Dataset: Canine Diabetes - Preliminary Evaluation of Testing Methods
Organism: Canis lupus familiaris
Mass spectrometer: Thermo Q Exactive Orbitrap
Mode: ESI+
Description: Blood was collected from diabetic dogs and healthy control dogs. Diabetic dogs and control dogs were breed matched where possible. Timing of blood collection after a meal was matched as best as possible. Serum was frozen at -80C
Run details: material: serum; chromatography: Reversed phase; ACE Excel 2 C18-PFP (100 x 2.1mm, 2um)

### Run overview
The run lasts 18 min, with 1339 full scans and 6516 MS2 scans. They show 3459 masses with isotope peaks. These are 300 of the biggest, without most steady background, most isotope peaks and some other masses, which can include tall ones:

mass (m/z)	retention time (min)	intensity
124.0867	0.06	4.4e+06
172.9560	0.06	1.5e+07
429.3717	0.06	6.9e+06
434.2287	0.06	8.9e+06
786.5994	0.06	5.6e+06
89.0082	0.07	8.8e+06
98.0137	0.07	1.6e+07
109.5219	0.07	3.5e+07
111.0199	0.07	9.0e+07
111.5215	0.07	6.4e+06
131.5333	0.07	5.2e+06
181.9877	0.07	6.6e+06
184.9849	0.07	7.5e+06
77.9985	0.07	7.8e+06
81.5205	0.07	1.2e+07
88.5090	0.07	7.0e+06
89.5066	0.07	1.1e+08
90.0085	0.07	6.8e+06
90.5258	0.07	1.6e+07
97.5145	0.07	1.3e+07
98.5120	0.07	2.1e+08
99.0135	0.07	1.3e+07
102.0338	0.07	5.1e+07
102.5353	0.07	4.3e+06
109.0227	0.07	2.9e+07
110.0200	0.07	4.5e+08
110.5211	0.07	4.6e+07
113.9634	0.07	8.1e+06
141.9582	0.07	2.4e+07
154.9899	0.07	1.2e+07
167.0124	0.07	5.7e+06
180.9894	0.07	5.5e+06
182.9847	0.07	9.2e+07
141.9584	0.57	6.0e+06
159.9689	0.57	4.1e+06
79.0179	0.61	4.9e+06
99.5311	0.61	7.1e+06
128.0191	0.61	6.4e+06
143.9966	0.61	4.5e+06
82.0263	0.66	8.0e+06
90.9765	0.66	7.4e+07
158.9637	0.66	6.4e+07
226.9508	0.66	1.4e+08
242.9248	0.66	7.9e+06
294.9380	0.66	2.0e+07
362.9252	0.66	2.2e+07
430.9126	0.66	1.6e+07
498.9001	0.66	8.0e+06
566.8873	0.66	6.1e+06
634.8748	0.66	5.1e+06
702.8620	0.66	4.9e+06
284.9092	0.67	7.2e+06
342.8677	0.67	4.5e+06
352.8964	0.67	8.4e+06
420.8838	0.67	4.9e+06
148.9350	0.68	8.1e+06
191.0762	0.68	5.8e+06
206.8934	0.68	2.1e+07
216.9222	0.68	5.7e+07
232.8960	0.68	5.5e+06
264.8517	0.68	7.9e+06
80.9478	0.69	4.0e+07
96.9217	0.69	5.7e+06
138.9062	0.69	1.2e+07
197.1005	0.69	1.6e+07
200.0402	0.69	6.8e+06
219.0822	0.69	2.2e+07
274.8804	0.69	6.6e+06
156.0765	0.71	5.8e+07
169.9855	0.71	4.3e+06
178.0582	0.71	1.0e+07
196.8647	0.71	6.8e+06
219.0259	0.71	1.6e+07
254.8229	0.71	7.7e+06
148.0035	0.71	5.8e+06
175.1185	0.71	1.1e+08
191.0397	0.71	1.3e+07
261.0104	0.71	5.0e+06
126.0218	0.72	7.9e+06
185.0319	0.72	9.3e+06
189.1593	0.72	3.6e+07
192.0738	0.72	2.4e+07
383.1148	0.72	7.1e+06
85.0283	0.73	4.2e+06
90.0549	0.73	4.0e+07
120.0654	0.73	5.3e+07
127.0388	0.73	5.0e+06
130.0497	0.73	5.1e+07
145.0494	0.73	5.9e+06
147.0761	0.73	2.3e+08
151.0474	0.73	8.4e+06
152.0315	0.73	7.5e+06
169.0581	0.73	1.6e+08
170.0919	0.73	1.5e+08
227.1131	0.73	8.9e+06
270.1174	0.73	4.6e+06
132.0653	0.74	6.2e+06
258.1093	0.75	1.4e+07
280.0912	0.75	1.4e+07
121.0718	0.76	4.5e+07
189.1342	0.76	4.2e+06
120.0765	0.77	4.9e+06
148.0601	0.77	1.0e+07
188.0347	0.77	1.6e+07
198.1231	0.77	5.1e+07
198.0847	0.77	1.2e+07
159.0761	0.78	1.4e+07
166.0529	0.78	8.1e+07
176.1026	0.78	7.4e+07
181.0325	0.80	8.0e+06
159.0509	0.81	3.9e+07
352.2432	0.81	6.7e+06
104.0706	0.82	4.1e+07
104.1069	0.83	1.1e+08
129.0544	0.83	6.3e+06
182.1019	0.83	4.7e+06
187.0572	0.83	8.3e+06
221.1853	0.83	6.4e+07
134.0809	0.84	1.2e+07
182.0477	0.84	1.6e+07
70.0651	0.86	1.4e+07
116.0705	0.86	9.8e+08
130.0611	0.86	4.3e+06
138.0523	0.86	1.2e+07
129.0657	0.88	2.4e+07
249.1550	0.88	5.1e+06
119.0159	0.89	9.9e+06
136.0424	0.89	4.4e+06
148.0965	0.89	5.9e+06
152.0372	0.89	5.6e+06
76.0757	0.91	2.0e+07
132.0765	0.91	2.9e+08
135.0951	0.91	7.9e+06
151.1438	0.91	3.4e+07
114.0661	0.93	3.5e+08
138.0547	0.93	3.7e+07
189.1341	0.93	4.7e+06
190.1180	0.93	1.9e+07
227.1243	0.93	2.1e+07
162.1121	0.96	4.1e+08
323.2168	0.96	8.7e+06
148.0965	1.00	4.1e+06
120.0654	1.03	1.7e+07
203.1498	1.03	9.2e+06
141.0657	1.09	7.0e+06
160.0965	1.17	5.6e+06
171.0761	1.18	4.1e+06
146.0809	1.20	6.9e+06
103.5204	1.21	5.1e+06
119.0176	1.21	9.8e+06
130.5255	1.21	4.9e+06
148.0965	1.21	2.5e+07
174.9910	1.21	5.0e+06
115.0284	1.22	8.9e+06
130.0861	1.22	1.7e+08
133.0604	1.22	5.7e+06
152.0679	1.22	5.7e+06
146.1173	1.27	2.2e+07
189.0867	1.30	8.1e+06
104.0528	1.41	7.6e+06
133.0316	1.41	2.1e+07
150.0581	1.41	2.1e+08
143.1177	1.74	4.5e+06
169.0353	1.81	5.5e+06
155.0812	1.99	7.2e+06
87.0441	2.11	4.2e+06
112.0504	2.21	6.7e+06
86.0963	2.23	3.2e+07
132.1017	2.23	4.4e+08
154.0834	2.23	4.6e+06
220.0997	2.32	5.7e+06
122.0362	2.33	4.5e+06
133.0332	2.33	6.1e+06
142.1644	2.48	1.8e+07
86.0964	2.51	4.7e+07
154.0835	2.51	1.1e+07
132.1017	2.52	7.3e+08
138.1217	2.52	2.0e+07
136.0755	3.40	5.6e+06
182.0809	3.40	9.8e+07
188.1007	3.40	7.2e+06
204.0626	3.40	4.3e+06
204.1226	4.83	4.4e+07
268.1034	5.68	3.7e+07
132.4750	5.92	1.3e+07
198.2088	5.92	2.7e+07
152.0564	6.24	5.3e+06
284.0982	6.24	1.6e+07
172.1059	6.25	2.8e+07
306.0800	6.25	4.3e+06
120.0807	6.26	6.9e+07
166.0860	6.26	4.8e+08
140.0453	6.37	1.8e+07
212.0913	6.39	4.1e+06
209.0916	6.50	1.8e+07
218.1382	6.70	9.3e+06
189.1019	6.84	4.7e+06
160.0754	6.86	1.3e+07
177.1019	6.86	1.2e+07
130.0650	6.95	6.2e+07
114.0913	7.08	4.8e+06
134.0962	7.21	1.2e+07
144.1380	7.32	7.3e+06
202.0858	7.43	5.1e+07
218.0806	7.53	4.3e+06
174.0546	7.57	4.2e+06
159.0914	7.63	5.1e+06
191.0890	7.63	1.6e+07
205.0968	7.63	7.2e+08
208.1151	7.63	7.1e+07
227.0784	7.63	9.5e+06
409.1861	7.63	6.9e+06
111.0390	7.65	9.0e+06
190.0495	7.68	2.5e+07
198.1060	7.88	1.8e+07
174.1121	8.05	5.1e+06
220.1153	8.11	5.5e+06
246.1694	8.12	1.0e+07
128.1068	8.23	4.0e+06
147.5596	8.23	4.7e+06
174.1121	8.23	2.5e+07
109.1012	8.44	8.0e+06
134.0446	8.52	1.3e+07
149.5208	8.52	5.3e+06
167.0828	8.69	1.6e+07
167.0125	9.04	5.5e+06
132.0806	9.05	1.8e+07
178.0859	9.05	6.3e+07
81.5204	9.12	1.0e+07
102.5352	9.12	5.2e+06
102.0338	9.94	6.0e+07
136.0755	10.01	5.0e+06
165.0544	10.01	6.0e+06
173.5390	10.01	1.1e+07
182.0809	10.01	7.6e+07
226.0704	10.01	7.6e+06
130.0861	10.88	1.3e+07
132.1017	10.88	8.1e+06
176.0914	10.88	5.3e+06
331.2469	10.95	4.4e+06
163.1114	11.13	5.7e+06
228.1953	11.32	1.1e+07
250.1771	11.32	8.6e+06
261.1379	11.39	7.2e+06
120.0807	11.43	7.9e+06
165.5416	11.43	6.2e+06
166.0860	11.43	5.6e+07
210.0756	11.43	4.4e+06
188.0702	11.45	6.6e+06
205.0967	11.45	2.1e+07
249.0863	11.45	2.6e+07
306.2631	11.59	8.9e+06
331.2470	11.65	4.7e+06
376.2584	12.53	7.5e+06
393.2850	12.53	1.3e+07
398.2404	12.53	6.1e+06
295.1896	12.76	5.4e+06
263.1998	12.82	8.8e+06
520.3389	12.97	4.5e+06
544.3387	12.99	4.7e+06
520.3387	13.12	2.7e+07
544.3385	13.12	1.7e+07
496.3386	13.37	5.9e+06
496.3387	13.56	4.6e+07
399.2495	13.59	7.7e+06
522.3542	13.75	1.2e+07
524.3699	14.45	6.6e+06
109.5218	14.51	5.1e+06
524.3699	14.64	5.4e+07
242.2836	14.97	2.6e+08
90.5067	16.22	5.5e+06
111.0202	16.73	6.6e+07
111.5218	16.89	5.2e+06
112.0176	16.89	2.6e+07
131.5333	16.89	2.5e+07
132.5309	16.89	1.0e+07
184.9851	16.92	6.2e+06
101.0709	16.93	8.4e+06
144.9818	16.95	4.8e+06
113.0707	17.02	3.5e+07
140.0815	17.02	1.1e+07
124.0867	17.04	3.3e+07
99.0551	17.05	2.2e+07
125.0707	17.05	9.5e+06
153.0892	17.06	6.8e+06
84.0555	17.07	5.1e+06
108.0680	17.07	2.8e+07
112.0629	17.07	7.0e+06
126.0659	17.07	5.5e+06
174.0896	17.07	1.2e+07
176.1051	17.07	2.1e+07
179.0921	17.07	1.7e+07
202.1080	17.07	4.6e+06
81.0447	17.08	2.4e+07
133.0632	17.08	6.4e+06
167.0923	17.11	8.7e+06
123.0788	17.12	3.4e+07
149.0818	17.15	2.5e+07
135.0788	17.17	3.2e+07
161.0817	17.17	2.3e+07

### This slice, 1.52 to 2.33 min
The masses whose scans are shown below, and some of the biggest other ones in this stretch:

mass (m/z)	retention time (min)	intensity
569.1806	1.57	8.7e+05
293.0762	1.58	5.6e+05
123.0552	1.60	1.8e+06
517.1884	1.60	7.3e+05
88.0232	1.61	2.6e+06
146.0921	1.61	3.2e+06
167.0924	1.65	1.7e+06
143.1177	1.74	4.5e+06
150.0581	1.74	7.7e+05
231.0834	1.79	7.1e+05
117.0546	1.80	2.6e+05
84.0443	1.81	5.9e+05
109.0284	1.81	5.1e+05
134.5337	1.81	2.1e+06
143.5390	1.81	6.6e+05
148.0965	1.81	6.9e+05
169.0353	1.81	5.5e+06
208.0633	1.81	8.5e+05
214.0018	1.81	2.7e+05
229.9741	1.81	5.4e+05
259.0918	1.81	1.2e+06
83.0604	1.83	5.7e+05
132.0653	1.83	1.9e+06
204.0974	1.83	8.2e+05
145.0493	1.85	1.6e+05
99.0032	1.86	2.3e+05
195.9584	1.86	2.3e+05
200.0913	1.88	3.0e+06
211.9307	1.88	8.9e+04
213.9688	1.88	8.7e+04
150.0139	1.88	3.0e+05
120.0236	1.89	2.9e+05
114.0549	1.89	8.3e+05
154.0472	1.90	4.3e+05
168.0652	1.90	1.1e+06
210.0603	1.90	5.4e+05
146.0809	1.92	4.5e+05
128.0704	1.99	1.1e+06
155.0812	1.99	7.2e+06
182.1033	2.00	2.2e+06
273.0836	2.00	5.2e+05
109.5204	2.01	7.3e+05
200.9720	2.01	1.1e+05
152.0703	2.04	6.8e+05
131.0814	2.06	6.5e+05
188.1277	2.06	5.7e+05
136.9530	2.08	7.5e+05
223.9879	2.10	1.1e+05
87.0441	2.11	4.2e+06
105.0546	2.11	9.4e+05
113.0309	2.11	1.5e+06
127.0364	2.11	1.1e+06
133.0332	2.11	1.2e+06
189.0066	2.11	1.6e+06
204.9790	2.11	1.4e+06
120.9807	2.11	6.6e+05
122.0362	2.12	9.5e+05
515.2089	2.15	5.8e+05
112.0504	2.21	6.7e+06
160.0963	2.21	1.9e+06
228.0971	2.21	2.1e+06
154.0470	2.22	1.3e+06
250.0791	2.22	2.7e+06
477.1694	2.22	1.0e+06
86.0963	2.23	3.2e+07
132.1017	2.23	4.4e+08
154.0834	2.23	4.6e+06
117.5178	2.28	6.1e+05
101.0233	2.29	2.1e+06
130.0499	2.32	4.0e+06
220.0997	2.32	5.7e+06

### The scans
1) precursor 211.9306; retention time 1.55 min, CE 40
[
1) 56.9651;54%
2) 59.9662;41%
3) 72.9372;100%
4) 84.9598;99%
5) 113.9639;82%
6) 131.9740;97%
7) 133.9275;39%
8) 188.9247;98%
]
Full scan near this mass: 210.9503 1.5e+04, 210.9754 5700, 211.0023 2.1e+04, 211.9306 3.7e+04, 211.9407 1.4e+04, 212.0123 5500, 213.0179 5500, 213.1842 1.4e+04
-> Reads as inorganic or metal-containing ion.

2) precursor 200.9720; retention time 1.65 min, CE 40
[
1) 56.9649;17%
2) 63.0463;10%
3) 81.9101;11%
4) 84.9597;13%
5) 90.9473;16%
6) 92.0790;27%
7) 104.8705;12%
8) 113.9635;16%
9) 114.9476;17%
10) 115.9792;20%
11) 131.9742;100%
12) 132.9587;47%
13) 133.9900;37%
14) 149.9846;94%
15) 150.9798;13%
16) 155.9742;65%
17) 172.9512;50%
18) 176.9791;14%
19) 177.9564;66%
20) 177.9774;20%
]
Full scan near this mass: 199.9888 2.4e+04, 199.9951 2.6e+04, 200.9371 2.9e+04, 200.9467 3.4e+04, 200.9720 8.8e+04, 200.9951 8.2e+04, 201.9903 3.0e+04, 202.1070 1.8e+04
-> Reads as inorganic or metal-containing ion. The spectrum may be mixed.

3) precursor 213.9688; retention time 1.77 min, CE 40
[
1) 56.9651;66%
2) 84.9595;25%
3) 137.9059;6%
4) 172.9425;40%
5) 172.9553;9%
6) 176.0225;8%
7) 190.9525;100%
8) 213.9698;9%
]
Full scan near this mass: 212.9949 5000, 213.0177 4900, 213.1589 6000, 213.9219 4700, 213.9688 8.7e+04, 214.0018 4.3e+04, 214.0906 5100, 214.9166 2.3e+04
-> Reads as inorganic or metal-containing ion.

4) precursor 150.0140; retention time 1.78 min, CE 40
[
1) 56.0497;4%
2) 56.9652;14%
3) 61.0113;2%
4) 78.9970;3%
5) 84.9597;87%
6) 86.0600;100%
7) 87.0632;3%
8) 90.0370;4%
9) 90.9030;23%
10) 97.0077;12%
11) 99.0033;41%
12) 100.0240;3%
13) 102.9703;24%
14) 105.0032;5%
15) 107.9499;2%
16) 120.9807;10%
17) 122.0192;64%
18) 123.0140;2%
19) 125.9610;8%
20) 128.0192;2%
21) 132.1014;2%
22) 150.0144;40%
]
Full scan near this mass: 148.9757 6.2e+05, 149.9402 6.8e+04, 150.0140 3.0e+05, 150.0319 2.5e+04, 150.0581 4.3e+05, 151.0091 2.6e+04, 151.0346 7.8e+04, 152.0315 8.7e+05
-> Reads as inorganic or metal-containing ion. A better scan would help confirm this. The spectrum may be mixed.

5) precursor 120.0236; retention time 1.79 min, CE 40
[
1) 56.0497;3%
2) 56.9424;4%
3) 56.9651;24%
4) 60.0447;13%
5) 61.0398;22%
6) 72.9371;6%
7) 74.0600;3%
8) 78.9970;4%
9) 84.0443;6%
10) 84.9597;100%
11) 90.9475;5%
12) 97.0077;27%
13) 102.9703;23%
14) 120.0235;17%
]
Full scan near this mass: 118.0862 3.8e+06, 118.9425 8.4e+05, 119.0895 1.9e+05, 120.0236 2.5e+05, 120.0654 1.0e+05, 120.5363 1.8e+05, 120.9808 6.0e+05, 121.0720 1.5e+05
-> Reads as inorganic or metal-containing ion. The spectrum may be mixed.

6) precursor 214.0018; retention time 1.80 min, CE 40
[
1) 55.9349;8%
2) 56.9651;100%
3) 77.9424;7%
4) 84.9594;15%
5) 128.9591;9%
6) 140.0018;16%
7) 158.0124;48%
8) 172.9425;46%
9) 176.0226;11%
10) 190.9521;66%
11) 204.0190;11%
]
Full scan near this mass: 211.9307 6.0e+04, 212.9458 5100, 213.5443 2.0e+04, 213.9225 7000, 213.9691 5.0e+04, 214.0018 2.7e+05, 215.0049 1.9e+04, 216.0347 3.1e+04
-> Reads as inorganic or metal-containing ion.

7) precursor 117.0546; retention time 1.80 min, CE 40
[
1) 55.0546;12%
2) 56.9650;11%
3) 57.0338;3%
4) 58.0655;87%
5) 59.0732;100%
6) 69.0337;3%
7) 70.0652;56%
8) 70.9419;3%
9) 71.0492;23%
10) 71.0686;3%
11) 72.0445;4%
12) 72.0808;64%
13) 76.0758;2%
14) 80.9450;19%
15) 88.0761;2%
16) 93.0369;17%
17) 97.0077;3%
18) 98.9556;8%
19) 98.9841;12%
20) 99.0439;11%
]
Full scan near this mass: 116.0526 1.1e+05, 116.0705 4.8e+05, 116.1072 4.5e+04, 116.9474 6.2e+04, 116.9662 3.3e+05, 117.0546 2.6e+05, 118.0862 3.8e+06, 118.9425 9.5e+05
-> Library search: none. No formula scored well. The spectrum may be mixed.

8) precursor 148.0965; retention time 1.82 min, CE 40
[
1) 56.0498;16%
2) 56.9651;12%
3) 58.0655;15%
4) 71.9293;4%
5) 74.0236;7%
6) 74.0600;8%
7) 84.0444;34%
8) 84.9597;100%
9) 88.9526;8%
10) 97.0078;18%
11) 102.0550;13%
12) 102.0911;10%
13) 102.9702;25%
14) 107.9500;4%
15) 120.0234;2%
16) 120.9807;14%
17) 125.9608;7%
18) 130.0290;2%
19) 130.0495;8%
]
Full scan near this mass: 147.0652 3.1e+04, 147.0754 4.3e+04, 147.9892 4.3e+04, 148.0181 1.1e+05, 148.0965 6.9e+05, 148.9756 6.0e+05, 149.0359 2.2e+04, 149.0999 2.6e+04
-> Ion formula C6H14NO3+; adduct and structure open. Some main peaks are unassigned, so the spectrum may be mixed.

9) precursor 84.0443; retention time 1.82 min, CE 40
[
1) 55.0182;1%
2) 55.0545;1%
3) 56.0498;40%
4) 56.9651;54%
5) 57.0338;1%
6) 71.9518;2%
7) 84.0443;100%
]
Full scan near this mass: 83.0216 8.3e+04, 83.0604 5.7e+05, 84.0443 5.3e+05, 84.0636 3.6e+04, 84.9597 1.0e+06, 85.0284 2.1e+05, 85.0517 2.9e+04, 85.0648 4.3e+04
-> Comes out with scan 8, which has this ion among its fragments, so it may be a piece formed before the scan. From this scan alone: Ion formula C4H6NO+; adduct and structure open. May be an in-source fragment.

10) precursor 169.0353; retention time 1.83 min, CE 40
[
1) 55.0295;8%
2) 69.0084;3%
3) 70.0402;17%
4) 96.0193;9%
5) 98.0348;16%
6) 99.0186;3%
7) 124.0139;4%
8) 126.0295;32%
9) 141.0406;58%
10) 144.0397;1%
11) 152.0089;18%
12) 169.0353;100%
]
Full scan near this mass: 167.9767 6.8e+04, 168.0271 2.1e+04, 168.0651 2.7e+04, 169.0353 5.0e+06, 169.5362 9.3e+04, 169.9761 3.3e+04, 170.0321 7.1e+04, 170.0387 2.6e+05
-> Neutral formula C5H4N4O3 ([M+H]+); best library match Uric acid, SMILES O=c1[nH]c(=O)c2[nH]c(=O)[nH]c2[nH]1.
Peak assignments: 169.0353 = C5H5N4O3+ (precursor); 141.0406 = C4H5N4O2+ (CO lost); 126.0295 = C4H4N3O2+ (HNCO lost); 124.0139 = C4H2N3O2+ (CH3NO lost); 99.0186 = C3H3N2O2+ (C2H2N2O lost); 98.0348 = C3H4N3O+ (C2HNO2 lost); 96.0193 = C3H2N3O+ (C2H3NO2 lost); 69.0084 = C2HN2O+; 55.0295 = C2H3N2+

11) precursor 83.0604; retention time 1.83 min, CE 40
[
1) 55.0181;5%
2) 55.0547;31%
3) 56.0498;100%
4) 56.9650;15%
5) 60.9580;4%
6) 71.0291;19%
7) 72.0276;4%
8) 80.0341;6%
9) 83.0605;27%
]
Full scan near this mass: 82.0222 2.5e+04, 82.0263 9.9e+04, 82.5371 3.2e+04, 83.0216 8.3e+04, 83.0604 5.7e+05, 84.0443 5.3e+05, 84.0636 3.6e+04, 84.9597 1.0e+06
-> Ion C4H7N2+, likely [M+H]+ of C4H6N2; structure open.
Peak assignments: 83.0605 = C4H7N2+ (precursor); 56.0498 = C3H6N+ (HCN lost)
Possible structures for C4H6N2 [M+H]+ (probability): Fomepizole, Cc1cn[nH]c1 0.29; 4-methylimidazole, Cc1cnc[nH]1 0.06; other 0.65

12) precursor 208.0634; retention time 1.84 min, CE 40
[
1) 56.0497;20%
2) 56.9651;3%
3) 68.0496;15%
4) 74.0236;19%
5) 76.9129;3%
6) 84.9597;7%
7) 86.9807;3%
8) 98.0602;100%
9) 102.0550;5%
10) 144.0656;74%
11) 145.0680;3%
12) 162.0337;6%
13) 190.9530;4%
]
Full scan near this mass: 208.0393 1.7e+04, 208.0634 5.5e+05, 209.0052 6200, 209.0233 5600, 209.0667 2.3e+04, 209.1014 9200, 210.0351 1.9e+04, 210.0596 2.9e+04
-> Tentatively N-Acetylmethionine sulfoxide, CC(=O)NC(CCS(C)=O)C(=O)O (C7H13NO4S, [M+H]+).
Peak assignments: 144.0656 = C6H10NO3+ (CH4OS lost); 102.0550 = C4H8NO2+; 98.0602 = C5H8NO+; 74.0236 = C2H4NO2+; 68.0496 = C4H6N+; 56.0497 = C3H6N+
Possible structures for C7H13NO4S [M+H]+ (probability): N-Acetylmethionine sulfoxide, CC(=O)NC(CCS(C)=O)C(=O)O 0.55; other 0.45

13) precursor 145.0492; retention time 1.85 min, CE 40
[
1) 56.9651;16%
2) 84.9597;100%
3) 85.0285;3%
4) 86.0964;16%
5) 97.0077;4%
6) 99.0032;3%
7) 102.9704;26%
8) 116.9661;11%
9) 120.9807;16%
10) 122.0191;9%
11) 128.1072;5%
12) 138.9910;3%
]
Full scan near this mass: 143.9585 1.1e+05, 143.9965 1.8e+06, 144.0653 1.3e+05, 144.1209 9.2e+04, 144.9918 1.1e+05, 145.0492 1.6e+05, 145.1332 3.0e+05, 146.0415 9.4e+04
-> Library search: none. No formula scored well. The spectrum may be mixed.

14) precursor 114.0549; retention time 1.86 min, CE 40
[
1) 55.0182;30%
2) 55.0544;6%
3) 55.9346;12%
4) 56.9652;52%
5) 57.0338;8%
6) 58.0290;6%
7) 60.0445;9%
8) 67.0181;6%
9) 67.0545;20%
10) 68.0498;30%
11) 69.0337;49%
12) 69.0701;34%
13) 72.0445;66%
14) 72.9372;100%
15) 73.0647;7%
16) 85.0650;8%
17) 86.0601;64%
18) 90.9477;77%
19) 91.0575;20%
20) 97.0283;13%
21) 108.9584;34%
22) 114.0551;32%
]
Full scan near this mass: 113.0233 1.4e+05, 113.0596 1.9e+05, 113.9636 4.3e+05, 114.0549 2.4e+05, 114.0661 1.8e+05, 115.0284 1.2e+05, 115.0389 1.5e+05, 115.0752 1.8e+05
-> Ion C5H8NO2+, likely [M+H]+ of C5H7NO2; structure open. The spectrum may be mixed.

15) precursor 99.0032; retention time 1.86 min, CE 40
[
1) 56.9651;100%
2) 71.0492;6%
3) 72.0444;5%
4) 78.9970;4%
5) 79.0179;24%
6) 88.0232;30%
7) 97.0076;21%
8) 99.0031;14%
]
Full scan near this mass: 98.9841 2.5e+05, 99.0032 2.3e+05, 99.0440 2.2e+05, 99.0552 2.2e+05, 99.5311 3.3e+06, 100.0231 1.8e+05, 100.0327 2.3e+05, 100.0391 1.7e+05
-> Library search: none. No formula scored well. The spectrum may be mixed.

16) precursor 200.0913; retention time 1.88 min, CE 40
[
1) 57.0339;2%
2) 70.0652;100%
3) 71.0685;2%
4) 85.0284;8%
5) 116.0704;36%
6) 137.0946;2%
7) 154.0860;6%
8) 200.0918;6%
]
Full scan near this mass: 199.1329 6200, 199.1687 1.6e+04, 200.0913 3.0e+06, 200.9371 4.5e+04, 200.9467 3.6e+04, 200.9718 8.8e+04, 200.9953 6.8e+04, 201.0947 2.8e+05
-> Ion C9H14NO4+, likely [M+H]+ of C9H13NO4; structure open.
Peak assignments: 200.0918 = C9H14NO4+ (precursor); 154.0860 = C8H12NO2+ (CH2O2 lost); 116.0704 = C5H10NO2+ (C4H4O2 lost); 85.0284 = C4H5O2+; 70.0652 = C4H8N+
Possible structures for C9H13NO4 [M+H]+ (probability): 1-(4-oxobutanoyl)pyrrolidine-2-carboxylic acid, O=CCCC(=O)N1CCCC1C(=O)O 0.18; 1-(3-oxobutanoyl)pyrrolidine-2-carboxylic acid, CC(=O)CC(=O)N1CCCC1C(=O)O (in silico) 0.03; other 0.79

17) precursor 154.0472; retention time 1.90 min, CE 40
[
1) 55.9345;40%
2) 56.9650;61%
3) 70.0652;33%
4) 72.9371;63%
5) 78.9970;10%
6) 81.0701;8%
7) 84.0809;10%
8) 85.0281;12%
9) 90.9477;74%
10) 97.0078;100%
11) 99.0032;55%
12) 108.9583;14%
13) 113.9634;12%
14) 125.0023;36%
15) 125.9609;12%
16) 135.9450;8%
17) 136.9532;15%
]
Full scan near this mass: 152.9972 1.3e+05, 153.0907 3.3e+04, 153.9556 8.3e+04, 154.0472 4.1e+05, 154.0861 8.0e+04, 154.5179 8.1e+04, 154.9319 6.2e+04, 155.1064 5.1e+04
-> Ion formula C5H9NNaO3+; adduct and structure open. Another ion of the same compound would help confirm this. Some main peaks are unassigned, so the spectrum may be mixed.

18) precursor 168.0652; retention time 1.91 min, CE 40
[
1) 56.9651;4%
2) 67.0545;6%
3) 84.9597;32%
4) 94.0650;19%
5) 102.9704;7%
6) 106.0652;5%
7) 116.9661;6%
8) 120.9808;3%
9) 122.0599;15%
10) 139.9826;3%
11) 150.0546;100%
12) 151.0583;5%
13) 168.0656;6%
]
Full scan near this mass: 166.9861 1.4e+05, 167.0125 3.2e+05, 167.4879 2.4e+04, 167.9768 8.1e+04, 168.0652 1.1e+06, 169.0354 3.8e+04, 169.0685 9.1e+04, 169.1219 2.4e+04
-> Ion C8H10NO3+, likely [M+H]+ of C8H9NO3; structure open.
Peak assignments: 168.0656 = C8H10NO3+ (precursor); 150.0546 = C8H8NO2+ (H2O lost); 122.0599 = C7H8NO+ (CH2O2 lost); 106.0652 = C7H8N+ (CH2O3 lost); 94.0650 = C6H8N+ (C2H2O3 lost); 67.0545 = C5H7+
Possible structures for C8H9NO3 [M+H]+ (probability): Pyridoxal, Cc1ncc(CO)c(C=O)c1O 0.14; other 0.86

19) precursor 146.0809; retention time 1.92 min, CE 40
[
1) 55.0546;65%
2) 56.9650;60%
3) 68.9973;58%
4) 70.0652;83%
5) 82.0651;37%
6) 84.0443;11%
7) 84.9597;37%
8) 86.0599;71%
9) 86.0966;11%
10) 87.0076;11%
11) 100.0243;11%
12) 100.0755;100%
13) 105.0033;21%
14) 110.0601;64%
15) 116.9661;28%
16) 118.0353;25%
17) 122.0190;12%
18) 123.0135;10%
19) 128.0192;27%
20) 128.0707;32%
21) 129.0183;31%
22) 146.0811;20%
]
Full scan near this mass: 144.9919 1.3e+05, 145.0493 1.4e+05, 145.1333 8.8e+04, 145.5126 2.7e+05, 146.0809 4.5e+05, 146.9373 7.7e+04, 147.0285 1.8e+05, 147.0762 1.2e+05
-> Ion formula C6H12NO3+; adduct and structure open.
Peak assignments: 146.0811 = C6H12NO3+ (precursor); 128.0707 = C6H10NO2+ (H2O lost); 110.0601 = C6H8NO+ (2 H2O lost); 100.0755 = C5H10NO+ (CH2O2 lost); 87.0076 = C3H3O3+ (C3H9N lost); 86.0599 = C4H8NO+ (C2H4O2 lost); 84.0443 = C4H6NO+ (C2H6O2 lost); 82.0651 = C5H8N+ (CH2O2 + H2O lost); 70.0652 = C4H8N+ (C2H4O3 lost); 68.9973 = C3HO2+; 55.0546 = C4H7+ (C2H5NO3 lost)
Possible structures for C6H11NO3 [M+H]+ (probability): 1-hydroxypiperidine-2-carboxylic acid, O=C(O)C1CCCCN1O 0.12; other 0.88

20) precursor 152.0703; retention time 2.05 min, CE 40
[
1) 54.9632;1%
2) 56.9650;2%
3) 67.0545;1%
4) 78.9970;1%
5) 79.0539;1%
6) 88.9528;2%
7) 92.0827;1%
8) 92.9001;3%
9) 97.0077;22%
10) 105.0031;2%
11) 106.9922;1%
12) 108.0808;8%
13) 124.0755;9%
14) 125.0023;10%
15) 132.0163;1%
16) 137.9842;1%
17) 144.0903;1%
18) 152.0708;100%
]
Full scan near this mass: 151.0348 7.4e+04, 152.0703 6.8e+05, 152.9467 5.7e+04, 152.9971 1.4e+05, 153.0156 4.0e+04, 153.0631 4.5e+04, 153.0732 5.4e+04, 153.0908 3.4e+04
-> Ion formula C8H10NO2+; adduct and structure open.

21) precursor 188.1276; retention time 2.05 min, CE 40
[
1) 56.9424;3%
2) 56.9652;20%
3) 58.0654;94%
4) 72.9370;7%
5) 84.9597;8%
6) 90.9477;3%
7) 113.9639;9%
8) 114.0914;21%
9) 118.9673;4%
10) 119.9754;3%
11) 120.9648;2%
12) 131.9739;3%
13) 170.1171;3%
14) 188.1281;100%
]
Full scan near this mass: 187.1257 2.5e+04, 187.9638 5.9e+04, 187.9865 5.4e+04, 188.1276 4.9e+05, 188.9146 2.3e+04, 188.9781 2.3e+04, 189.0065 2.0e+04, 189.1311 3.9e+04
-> Ion formula C9H18NO3+; adduct and structure open. A better scan would help confirm this.
Peak assignments: 188.1281 = C9H18NO3+ (precursor); 114.0914 = C6H12NO+ (C3H6O2 lost); 58.0654 = C3H8N+
Possible structures for C9H18NO3 [M]+ (probability): (4,4-dimethylmorpholin-4-ium-2-yl) propanoate, CCC(=O)OC1C[N+](C)(C)CCO1 0.10; other 0.90

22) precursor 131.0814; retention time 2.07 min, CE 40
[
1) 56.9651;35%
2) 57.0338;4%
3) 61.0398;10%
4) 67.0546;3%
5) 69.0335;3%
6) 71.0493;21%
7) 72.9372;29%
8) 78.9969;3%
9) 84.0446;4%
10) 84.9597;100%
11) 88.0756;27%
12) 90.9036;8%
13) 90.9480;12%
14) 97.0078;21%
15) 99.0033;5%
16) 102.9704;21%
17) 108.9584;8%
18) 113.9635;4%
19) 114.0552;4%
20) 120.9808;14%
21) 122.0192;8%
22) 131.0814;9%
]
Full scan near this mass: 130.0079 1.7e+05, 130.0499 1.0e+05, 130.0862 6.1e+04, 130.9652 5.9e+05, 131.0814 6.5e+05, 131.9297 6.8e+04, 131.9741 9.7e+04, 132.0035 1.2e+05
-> Ion formula C5H11N2O2+; adduct and structure open. A better scan would help confirm this. Some main peaks are unassigned, so the spectrum may be mixed. The spectrum may be mixed.

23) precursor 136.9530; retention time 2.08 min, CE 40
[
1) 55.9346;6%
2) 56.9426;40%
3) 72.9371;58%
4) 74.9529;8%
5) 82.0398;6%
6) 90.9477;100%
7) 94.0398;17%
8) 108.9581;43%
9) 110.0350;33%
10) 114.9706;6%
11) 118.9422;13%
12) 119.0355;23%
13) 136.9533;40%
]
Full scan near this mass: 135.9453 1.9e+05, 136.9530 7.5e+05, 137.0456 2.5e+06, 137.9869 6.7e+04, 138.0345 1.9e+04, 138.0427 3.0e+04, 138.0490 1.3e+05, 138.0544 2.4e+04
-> Reads as inorganic or metal-containing ion. The spectrum may be mixed.

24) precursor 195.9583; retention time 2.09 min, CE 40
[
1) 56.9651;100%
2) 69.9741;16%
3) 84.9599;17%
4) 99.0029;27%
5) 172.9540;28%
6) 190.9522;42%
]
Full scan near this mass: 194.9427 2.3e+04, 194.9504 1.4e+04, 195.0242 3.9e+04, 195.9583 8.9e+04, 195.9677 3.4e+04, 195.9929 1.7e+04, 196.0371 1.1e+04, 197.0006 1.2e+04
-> Reads as inorganic or metal-containing ion.

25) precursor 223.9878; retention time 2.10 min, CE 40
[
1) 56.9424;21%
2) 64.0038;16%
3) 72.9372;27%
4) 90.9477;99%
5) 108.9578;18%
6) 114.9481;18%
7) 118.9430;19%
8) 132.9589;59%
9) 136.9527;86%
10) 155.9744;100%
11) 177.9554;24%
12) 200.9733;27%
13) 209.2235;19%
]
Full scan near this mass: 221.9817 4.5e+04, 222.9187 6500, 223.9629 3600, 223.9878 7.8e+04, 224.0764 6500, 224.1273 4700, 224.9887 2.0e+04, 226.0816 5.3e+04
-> Reads as inorganic or metal-containing ion.

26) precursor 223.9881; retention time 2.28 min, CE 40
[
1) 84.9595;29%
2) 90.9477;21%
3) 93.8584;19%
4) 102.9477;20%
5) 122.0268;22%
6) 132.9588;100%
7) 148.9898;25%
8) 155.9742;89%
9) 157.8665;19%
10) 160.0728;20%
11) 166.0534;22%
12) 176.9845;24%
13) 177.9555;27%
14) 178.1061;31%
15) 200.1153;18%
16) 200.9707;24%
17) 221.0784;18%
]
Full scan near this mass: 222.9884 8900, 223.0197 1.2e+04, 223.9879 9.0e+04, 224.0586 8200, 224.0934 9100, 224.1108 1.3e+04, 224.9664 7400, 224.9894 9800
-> Reads as inorganic or metal-containing ion.

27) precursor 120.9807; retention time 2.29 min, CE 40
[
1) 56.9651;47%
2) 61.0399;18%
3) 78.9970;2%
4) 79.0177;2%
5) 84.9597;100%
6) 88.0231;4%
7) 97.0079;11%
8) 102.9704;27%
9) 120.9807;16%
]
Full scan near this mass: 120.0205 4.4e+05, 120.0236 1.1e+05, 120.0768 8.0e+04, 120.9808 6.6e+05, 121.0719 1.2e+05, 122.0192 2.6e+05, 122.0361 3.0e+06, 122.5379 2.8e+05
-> Reads as inorganic or metal-containing ion.

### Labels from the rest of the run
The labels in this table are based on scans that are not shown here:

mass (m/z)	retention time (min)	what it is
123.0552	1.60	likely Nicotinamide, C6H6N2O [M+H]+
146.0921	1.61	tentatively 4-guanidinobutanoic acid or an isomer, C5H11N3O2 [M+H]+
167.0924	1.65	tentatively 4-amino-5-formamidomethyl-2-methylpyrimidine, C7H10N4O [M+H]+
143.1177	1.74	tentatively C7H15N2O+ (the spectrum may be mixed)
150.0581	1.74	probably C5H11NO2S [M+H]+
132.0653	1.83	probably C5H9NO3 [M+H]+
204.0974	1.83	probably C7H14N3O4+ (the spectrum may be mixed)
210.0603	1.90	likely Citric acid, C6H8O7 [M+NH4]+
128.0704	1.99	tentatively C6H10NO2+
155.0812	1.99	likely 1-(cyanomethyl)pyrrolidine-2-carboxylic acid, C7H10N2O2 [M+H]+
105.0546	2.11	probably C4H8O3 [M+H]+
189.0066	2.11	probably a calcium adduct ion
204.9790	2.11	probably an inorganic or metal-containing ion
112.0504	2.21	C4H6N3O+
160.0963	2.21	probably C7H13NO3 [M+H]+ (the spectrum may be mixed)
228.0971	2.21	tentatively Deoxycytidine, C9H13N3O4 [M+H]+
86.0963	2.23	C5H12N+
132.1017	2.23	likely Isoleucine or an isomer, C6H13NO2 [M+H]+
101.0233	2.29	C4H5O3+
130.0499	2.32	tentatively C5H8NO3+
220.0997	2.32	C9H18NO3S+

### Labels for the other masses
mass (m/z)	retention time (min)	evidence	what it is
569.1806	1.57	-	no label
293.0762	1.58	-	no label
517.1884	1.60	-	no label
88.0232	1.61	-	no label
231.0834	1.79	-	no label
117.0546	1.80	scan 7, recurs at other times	no label (perhaps background, or a peak's tail)
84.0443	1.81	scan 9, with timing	C4H6NO+, probably an in-source fragment of the molecule that gives 148.0965 (C6H14NO3+)
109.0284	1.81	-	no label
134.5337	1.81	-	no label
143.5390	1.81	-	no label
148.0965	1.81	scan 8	probably C6H14NO3+ (the spectrum may be mixed)
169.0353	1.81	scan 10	putatively Uric acid, C5H4N4O3 [M+H]+
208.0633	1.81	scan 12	tentatively N-Acetylmethionine sulfoxide, C7H13NO4S [M+H]+
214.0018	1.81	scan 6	probably an inorganic or metal-containing ion
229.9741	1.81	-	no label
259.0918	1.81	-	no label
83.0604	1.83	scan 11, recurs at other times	probably C4H6N2 [M+H]+ (perhaps background, or a peak's tail)
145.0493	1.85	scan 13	no label
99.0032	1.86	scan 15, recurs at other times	no label (perhaps background, or a peak's tail)
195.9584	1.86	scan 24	probably an inorganic or metal-containing ion
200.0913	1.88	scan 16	probably C9H13NO4 [M+H]+
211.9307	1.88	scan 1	probably an inorganic or metal-containing ion
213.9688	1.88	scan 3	probably an inorganic or metal-containing ion
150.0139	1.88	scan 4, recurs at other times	probably an inorganic or metal-containing ion (perhaps background, or a peak's tail)
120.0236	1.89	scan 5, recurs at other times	probably an inorganic or metal-containing ion (perhaps background, or a peak's tail)
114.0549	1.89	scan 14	probably C5H7NO2 [M+H]+ (the spectrum may be mixed)
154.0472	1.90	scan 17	probably C5H9NNaO3+ (the spectrum may be mixed)
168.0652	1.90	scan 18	probably C8H9NO3 [M+H]+
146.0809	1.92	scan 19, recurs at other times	C6H12NO3+ (perhaps background, or a peak's tail)
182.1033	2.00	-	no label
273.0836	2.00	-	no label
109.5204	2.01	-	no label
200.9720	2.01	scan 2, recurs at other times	probably an inorganic or metal-containing ion (perhaps background, or a peak's tail)
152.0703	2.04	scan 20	probably C8H10NO2+
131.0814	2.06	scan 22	probably C5H11N2O2+ (the spectrum may be mixed)
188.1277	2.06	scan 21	probably C9H18NO3+
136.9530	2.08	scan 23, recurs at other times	probably an inorganic or metal-containing ion (perhaps background, or a peak's tail)
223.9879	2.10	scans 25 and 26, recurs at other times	probably an inorganic or metal-containing ion (perhaps background, or a peak's tail)
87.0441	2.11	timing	probably [M+H-H2O]+ of the molecule that gives 105.0546 (C4H8O3)
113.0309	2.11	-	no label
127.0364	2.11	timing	probably [M+Na]+ of the molecule that gives 105.0546 (C4H8O3)
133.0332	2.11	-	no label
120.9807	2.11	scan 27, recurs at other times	probably an inorganic or metal-containing ion (perhaps background, or a peak's tail)
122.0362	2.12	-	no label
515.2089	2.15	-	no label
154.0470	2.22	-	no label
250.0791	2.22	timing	probably [M+Na]+ of the molecule that gives 228.0971 (tentatively Deoxycytidine)
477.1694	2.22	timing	probably [2M+Na]+ of the molecule that gives 228.0971 (tentatively Deoxycytidine)
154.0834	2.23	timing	probably [M+Na]+ of the molecule that gives 132.1017 (likely Isoleucine or an isomer)
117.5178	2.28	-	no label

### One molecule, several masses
- At 2.11 min, 3 masses probably come from one molecule, C4H8O3: 105.0546 [M+H]+, 127.0364 [M+Na]+ and 87.0441 [M+H-H2O]+.
- At 2.21 min, 3 masses probably come from one molecule, tentatively Deoxycytidine (C9H13N3O4): 228.0971 [M+H]+, 250.0791 [M+Na]+ and 477.1694 [2M+Na]+.
- At 2.23 min, 2 masses probably come from one molecule, likely Isoleucine or an isomer (C6H13NO2): 132.1017 [M+H]+ and 154.0834 [M+Na]+.